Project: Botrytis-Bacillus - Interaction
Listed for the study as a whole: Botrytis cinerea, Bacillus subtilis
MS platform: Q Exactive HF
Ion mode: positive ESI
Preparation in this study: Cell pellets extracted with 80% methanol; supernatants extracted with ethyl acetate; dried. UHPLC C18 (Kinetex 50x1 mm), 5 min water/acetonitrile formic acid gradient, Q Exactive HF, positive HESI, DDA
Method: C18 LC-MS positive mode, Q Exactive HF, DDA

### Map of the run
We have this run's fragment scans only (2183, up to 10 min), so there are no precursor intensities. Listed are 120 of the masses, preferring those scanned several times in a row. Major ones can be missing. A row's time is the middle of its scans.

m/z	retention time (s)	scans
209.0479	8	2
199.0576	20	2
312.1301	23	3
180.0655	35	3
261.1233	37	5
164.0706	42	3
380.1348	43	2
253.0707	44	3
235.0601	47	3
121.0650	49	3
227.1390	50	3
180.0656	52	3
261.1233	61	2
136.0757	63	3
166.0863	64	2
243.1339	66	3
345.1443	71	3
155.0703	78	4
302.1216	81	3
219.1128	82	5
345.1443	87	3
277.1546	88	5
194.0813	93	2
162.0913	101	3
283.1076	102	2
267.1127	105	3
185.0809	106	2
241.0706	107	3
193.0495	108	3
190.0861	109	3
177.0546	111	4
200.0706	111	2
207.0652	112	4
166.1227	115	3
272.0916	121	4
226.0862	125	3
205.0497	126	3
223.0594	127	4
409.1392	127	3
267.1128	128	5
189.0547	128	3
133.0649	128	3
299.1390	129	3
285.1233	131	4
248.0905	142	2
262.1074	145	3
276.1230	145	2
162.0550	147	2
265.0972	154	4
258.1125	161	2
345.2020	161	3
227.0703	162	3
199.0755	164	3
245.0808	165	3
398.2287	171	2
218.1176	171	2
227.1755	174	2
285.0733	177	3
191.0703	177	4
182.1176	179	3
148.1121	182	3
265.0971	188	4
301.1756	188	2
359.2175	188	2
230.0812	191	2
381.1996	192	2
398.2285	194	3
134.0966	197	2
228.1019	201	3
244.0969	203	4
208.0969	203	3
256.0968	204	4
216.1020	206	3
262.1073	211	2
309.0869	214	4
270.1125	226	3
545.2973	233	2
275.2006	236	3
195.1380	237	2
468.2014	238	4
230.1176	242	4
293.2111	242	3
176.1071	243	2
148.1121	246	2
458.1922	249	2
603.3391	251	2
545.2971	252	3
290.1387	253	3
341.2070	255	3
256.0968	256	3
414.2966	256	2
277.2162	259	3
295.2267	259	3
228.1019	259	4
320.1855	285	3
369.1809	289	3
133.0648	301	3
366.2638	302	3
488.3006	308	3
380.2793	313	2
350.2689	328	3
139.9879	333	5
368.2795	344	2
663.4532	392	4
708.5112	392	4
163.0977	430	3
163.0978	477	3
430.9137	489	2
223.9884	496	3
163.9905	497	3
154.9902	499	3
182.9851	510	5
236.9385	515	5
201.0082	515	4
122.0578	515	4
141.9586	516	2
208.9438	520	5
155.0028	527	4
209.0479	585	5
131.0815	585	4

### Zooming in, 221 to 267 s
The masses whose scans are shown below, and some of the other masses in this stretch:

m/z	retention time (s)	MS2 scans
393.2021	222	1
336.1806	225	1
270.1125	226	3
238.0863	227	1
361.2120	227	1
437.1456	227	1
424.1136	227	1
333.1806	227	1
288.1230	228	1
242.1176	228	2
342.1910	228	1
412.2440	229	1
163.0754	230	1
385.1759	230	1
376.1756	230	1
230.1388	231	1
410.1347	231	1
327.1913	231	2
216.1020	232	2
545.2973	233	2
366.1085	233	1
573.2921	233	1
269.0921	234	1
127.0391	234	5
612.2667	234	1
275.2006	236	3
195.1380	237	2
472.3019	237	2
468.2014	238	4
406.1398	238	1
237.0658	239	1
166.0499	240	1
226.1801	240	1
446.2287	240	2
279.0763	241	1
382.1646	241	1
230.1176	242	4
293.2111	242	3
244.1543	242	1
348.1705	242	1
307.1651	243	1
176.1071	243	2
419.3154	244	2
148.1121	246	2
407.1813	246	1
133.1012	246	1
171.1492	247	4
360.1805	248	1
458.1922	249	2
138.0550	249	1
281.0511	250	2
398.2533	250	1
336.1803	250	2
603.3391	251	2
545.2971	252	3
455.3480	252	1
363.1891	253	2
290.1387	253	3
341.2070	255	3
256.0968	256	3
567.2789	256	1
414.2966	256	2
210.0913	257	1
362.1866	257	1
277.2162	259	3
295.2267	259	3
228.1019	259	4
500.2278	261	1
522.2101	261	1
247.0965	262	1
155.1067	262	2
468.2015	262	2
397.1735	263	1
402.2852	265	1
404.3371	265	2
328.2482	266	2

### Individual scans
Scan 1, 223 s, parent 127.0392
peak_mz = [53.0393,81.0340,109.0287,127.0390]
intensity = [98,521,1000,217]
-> The ion is C6H7O3+. Possibly formed in the source. Estimated probability 1.00.

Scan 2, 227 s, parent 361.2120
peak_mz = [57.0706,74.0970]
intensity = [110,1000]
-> Tentative composition C20H29N2O4+. Estimated probability 0.83.

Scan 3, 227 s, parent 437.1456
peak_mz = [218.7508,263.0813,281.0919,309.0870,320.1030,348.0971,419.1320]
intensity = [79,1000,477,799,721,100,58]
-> Peaks explained: 309.0870 C17H13N2O4+, 263.0813 C16H11N2O2+. Ion C22H21N4O6+, likely [M+H]+ of C22H20N4O6; structure open. Estimated probability 0.94.

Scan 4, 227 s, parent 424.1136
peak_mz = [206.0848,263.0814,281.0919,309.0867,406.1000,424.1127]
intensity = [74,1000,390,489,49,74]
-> Ion C21H18N3O7+, likely [M+H]+ of C21H17N3O7; structure open. Estimated probability 0.85.
Possible structures for C21H17N3O7 [M+H]+ (probability): 17% O=C(O)CC(NC(=O)c1cc2c([nH]c3ccccc32)c(-c2ccc(CO)o2)n1)C(=O)O (in silico) | 83% not listed

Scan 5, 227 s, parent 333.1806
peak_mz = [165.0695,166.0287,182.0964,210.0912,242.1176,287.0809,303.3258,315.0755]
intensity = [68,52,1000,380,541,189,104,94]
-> Neutral losses: C3H9NO2 to 242.1176. Fragments: 242.1176 C15H16NO2+, 182.0964 C13H12N+. Tentative composition C18H25N2O4+. Estimated probability 0.66.

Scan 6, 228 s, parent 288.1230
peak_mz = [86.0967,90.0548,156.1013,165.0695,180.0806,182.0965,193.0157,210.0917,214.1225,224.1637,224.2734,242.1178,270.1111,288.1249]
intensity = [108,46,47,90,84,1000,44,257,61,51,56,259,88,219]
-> The ion is C16H18NO4+. Estimated probability 1.00.

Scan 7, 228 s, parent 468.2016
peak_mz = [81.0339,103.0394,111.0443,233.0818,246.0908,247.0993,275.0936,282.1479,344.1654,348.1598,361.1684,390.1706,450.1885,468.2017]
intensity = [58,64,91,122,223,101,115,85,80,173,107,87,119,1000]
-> Tentative composition C26H30NO7+. Estimated probability 0.56.

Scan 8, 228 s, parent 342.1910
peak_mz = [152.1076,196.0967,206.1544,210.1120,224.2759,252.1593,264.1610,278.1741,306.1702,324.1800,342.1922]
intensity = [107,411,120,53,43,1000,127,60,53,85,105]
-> Ion C17H28NO6+, likely [M+H]+ of C17H27NO6; structure open. Estimated probability 0.87.

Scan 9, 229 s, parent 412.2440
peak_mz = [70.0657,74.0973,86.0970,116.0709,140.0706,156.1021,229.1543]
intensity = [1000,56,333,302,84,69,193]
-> [M+H]+ of C20H33N3O6; a weak lead is CCCNC(=O)C1OC1C(=O)NC(C(=O)N1CCCC1C(=O)OCC)C(C)CC or something close to it. Estimated probability 0.51. Likely class: Carboxylic acids and derivatives.

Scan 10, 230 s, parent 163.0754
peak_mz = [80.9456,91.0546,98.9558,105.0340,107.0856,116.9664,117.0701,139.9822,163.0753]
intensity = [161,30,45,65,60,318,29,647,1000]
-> The ion is C10H11O2+. Another ion of the same compound would help confirm this. Much of the strong signal is not assigned to this ion.

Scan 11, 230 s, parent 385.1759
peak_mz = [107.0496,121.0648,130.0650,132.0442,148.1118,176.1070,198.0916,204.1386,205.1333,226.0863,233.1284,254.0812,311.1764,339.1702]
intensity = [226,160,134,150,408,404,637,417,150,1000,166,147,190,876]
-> Peaks explained: 339.1702 C20H23N2O3+, 226.0863 C14H12NO2+, 198.0916 C13H12NO+. Ion C21H25N2O5+, likely [M+H]+ of C21H24N2O5; structure open. Estimated probability 0.98.

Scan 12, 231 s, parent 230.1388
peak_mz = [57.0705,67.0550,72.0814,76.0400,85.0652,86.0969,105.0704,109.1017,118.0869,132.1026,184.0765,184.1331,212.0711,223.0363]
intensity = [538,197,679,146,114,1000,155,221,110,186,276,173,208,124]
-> Ion C11H20NO4+, likely [M+H]+ of C11H19NO4; structure open. Estimated probability 0.97. Likely class: Carboxylic acids and derivatives.

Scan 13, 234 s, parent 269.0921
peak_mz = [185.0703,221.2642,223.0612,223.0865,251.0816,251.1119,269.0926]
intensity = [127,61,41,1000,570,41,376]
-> Neutral losses: H2O to 251.0816, CH2O2 to 223.0865. Peaks explained: 251.0816 C15H11N2O2+, 223.0865 C14H11N2O+. Tentatively 4-oxo-4-(9H-pyrido[3,4-b]indol-1-yl)butanoic acid, O=C(O)CCC(=O)c1nccc2c1[nH]c1ccccc12 (C15H12N2O3, [M+H]+). Estimated probability 0.54.
Possible structures for C15H12N2O3 [M+H]+ (probability): 54% 4-oxo-4-(9H-pyrido[3,4-b]indol-1-yl)butanoic acid, O=C(O)CCC(=O)c1nccc2c1[nH]c1ccccc12 | 46% not listed

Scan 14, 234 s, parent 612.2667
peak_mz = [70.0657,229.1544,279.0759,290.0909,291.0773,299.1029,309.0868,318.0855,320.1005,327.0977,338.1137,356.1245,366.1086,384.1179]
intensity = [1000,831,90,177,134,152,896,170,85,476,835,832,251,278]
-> Assigned product ions: 366.1086 C19H16N3O5+, 356.1245 C18H18N3O5+, 338.1137 C18H16N3O4+, 327.0977 C17H15N2O5+, 229.1544 C11H21N2O3+, 70.0657 C4H8N+. Ion C30H38N5O9+, likely [M+H]+ of C30H37N5O9; structure open. Estimated probability 0.88.

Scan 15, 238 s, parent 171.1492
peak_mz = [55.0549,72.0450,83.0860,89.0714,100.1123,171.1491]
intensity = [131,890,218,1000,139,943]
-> Ion C9H19N2O+, likely [M+H]+ of C9H18N2O; structure open. Estimated probability 0.90.
Possible structures for C9H18N2O [M+H]+ (probability): 28% 3-Cyclohexyl-1,1-dimethylurea, CN(C)C(=O)NC1CCCCC1 | 72% not listed

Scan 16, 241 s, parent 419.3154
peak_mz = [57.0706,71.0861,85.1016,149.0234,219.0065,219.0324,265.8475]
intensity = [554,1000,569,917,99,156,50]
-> Ion C26H43O4+, likely [M+H]+ of C26H42O4; structure open. Estimated probability 0.97. Likely class: Benzene and substituted derivatives.

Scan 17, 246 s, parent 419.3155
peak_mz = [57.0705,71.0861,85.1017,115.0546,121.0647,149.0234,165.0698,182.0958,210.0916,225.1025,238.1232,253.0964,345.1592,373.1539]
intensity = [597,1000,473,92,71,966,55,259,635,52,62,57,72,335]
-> Assigned product ions: 149.0234 C8H5O3+, 85.1017 C6H13+, 71.0861 C5H11+, 57.0705 C4H9+. Ion C26H43O4+, likely [M+H]+ of C26H42O4; structure open. Estimated probability 0.93. Likely class: Benzene and substituted derivatives.

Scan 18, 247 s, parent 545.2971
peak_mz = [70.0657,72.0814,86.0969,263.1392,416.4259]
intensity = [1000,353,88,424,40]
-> Assigned product ions: 263.1392 C14H19N2O3+, 70.0657 C4H8N+. Ion C28H41N4O7+, likely [M+H]+ of C28H40N4O7; structure open. Estimated probability 0.86.

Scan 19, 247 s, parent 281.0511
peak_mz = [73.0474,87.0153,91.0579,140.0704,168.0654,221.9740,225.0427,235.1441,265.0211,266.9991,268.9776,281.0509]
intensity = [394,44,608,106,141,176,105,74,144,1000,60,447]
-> Reads as siloxane background ion. Estimated probability 0.95.

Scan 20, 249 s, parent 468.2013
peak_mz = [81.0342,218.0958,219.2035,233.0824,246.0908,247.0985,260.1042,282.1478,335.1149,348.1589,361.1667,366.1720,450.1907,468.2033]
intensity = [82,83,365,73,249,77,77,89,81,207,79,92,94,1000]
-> Neutral losses: H2O to 450.1907.

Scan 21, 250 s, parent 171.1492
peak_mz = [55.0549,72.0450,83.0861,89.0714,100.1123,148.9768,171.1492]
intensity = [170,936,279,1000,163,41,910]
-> Ion C9H19N2O+, likely [M+H]+ of C9H18N2O; structure open. Estimated probability 0.90.
Possible structures for C9H18N2O [M+H]+ (probability): 28% 3-Cyclohexyl-1,1-dimethylurea, CN(C)C(=O)NC1CCCCC1 | 72% not listed

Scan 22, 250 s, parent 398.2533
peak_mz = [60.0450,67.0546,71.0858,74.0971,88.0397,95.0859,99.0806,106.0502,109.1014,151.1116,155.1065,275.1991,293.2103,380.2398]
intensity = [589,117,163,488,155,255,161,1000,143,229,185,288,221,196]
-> Assigned product ions: 106.0502 C3H8NO3+, 60.0450 C2H6NO+. Ion C21H36NO6+, likely [M+H]+ of C21H35NO6; structure open. Estimated probability 0.85. Likely class: Carboxylic acids and derivatives.

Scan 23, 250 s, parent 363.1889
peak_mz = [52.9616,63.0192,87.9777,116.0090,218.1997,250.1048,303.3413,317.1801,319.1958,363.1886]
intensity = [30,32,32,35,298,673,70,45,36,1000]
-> Ion C17H28N2NaO5+, likely [M+Na]+ of C17H28N2O5; structure open. Estimated probability 0.74.

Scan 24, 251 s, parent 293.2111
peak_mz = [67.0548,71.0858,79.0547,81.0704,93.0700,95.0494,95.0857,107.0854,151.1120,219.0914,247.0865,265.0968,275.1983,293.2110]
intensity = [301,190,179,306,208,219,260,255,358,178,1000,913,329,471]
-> Assigned ions: 151.1120 C10H15O+, 81.0704 C6H9+, 67.0548 C5H7+. The ion is C18H29O3+. Estimated probability 0.98.

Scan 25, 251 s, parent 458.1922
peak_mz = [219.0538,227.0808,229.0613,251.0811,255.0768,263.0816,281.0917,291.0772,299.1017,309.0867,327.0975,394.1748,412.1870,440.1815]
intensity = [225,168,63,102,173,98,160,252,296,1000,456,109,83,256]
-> Neutral losses: H2O to 440.1815. Fragment formulas: 440.1815 C23H26N3O6+, 327.0975 C17H15N2O5+, 255.0768 C14H11N2O3+, 251.0811 C15H11N2O2+. Ion C23H28N3O7+, likely [M+H]+ of C23H27N3O7; structure open.

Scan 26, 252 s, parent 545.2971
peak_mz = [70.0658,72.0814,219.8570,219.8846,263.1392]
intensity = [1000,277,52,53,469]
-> Tentative composition C28H41N4O7+. Estimated probability 0.86.

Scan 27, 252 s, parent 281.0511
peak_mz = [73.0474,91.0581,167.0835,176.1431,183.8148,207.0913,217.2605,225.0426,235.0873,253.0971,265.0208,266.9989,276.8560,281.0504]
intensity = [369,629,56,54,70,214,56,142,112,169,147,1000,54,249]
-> Reads as siloxane background ion. Estimated probability 0.95.

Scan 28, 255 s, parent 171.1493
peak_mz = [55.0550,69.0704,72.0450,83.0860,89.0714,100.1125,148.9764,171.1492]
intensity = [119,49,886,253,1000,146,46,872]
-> Ion C9H19N2O+, likely [M+H]+ of C9H18N2O; structure open. Estimated probability 0.90.
Possible structures for C9H18N2O [M+H]+ (probability): 28% 3-Cyclohexyl-1,1-dimethylurea, CN(C)C(=O)NC1CCCCC1 | 72% not listed

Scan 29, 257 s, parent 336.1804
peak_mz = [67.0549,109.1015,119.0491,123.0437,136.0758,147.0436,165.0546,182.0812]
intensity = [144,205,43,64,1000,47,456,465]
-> Assigned product ions: 182.0812 C9H12NO3+, 165.0546 C9H9O3+, 136.0758 C8H10NO+, 123.0437 C7H7O2+, 109.1015 C8H13+, 67.0549 C5H7+. Ion C18H26NO5+, likely [M+H]+ of C18H25NO5; structure open. Estimated probability 0.99. Likely class: Carboxylic acids and derivatives.
Possible structures for C18H25NO5 [M+H]+ (probability): 19% 3-(4-hydroxyphenyl)-2-(3-oxononanoylamino)propanoic acid, CCCCCCC(=O)CC(=O)NC(Cc1ccc(O)cc1)C(=O)O | 9% CC(=O)CCCCCCC(=O)NC(Cc1ccc(O)cc1)C(=O)O (in silico) | 72% not listed

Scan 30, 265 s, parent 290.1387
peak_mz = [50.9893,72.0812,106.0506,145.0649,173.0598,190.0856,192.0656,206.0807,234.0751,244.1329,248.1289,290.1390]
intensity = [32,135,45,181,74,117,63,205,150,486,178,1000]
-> The ion is C16H20NO4+. Estimated probability 1.00.

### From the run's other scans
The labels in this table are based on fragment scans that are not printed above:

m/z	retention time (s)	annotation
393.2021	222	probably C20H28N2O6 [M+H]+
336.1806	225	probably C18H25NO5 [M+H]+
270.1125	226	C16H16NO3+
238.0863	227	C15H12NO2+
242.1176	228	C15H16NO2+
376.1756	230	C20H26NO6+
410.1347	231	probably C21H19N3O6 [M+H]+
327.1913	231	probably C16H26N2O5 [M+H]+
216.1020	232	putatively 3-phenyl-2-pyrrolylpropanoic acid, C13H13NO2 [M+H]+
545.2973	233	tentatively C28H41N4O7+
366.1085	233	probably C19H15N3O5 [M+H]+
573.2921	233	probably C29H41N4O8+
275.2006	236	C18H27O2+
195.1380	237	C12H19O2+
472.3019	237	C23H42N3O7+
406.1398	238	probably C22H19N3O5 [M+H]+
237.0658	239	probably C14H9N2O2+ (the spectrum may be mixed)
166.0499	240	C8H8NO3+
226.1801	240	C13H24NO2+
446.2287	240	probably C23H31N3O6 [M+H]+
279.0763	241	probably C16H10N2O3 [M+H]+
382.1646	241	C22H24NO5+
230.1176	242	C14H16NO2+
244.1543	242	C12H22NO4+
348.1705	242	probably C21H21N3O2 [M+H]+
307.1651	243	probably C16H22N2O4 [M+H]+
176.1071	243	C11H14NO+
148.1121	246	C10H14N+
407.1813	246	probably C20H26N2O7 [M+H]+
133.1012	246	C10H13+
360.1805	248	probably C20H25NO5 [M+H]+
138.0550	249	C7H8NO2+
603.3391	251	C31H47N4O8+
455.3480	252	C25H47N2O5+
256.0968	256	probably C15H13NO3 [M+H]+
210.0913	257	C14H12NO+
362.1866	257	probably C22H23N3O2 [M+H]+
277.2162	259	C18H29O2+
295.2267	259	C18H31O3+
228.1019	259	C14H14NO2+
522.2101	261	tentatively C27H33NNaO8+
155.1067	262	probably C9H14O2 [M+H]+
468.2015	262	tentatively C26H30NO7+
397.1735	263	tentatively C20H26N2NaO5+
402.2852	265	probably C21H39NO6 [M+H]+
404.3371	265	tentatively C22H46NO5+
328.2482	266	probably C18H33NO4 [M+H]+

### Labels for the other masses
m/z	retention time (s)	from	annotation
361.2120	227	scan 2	tentatively C20H29N2O4+
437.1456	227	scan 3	probably C22H20N4O6 [M+H]+
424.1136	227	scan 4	probably C21H17N3O7 [M+H]+
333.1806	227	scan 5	tentatively C18H25N2O4+
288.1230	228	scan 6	C16H18NO4+
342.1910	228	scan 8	probably C17H27NO6 [M+H]+
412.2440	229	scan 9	tentatively CCCNC(=O)C1OC1C(=O)NC(C(=O)N1CCCC1C(=O)OCC)C(C)CC or an isomer, C20H33N3O6 [M+H]+
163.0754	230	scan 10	probably C10H11O2+ (the spectrum may be mixed)
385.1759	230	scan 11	probably C21H24N2O5 [M+H]+
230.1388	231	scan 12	probably C11H19NO4 [M+H]+
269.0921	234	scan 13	tentatively 4-oxo-4-(9H-pyrido[3,4-b]indol-1-yl)butanoic acid, C15H12N2O3 [M+H]+
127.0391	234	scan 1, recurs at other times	C6H7O3+ (perhaps background, or a peak's tail)
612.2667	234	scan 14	probably C30H37N5O9 [M+H]+
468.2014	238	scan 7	tentatively C26H30NO7+
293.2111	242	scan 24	C18H29O3+
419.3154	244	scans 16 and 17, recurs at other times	probably C26H42O4 [M+H]+ (perhaps background, or a peak's tail)
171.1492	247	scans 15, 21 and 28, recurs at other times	probably C9H18N2O [M+H]+ (perhaps background, or a peak's tail)
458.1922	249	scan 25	probably C23H27N3O7 [M+H]+
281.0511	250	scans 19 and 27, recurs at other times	probably a siloxane background ion (perhaps background, or a peak's tail)
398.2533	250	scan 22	probably C21H35NO6 [M+H]+
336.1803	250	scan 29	probably C18H25NO5 [M+H]+
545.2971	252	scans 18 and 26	probably C28H40N4O7 [M+H]+
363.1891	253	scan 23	probably C17H28N2O5 [M+Na]+
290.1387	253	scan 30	C16H20NO4+
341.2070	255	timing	probably [M+H]+ of the molecule that gives 363.1891 (C17H28N2O5)
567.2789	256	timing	probably [M+Na]+ of the molecule that gives 545.2971 (C28H40N4O7)
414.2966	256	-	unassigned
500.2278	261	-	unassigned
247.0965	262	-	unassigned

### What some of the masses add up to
- At 252 s, 2 masses probably come from one molecule, C28H40N4O7: 545.2971 [M+H]+ and 567.2789 [M+Na]+.
- At 253 s, 2 masses probably come from one molecule, C17H28N2O5: 363.1891 [M+Na]+ and 341.2070 [M+H]+.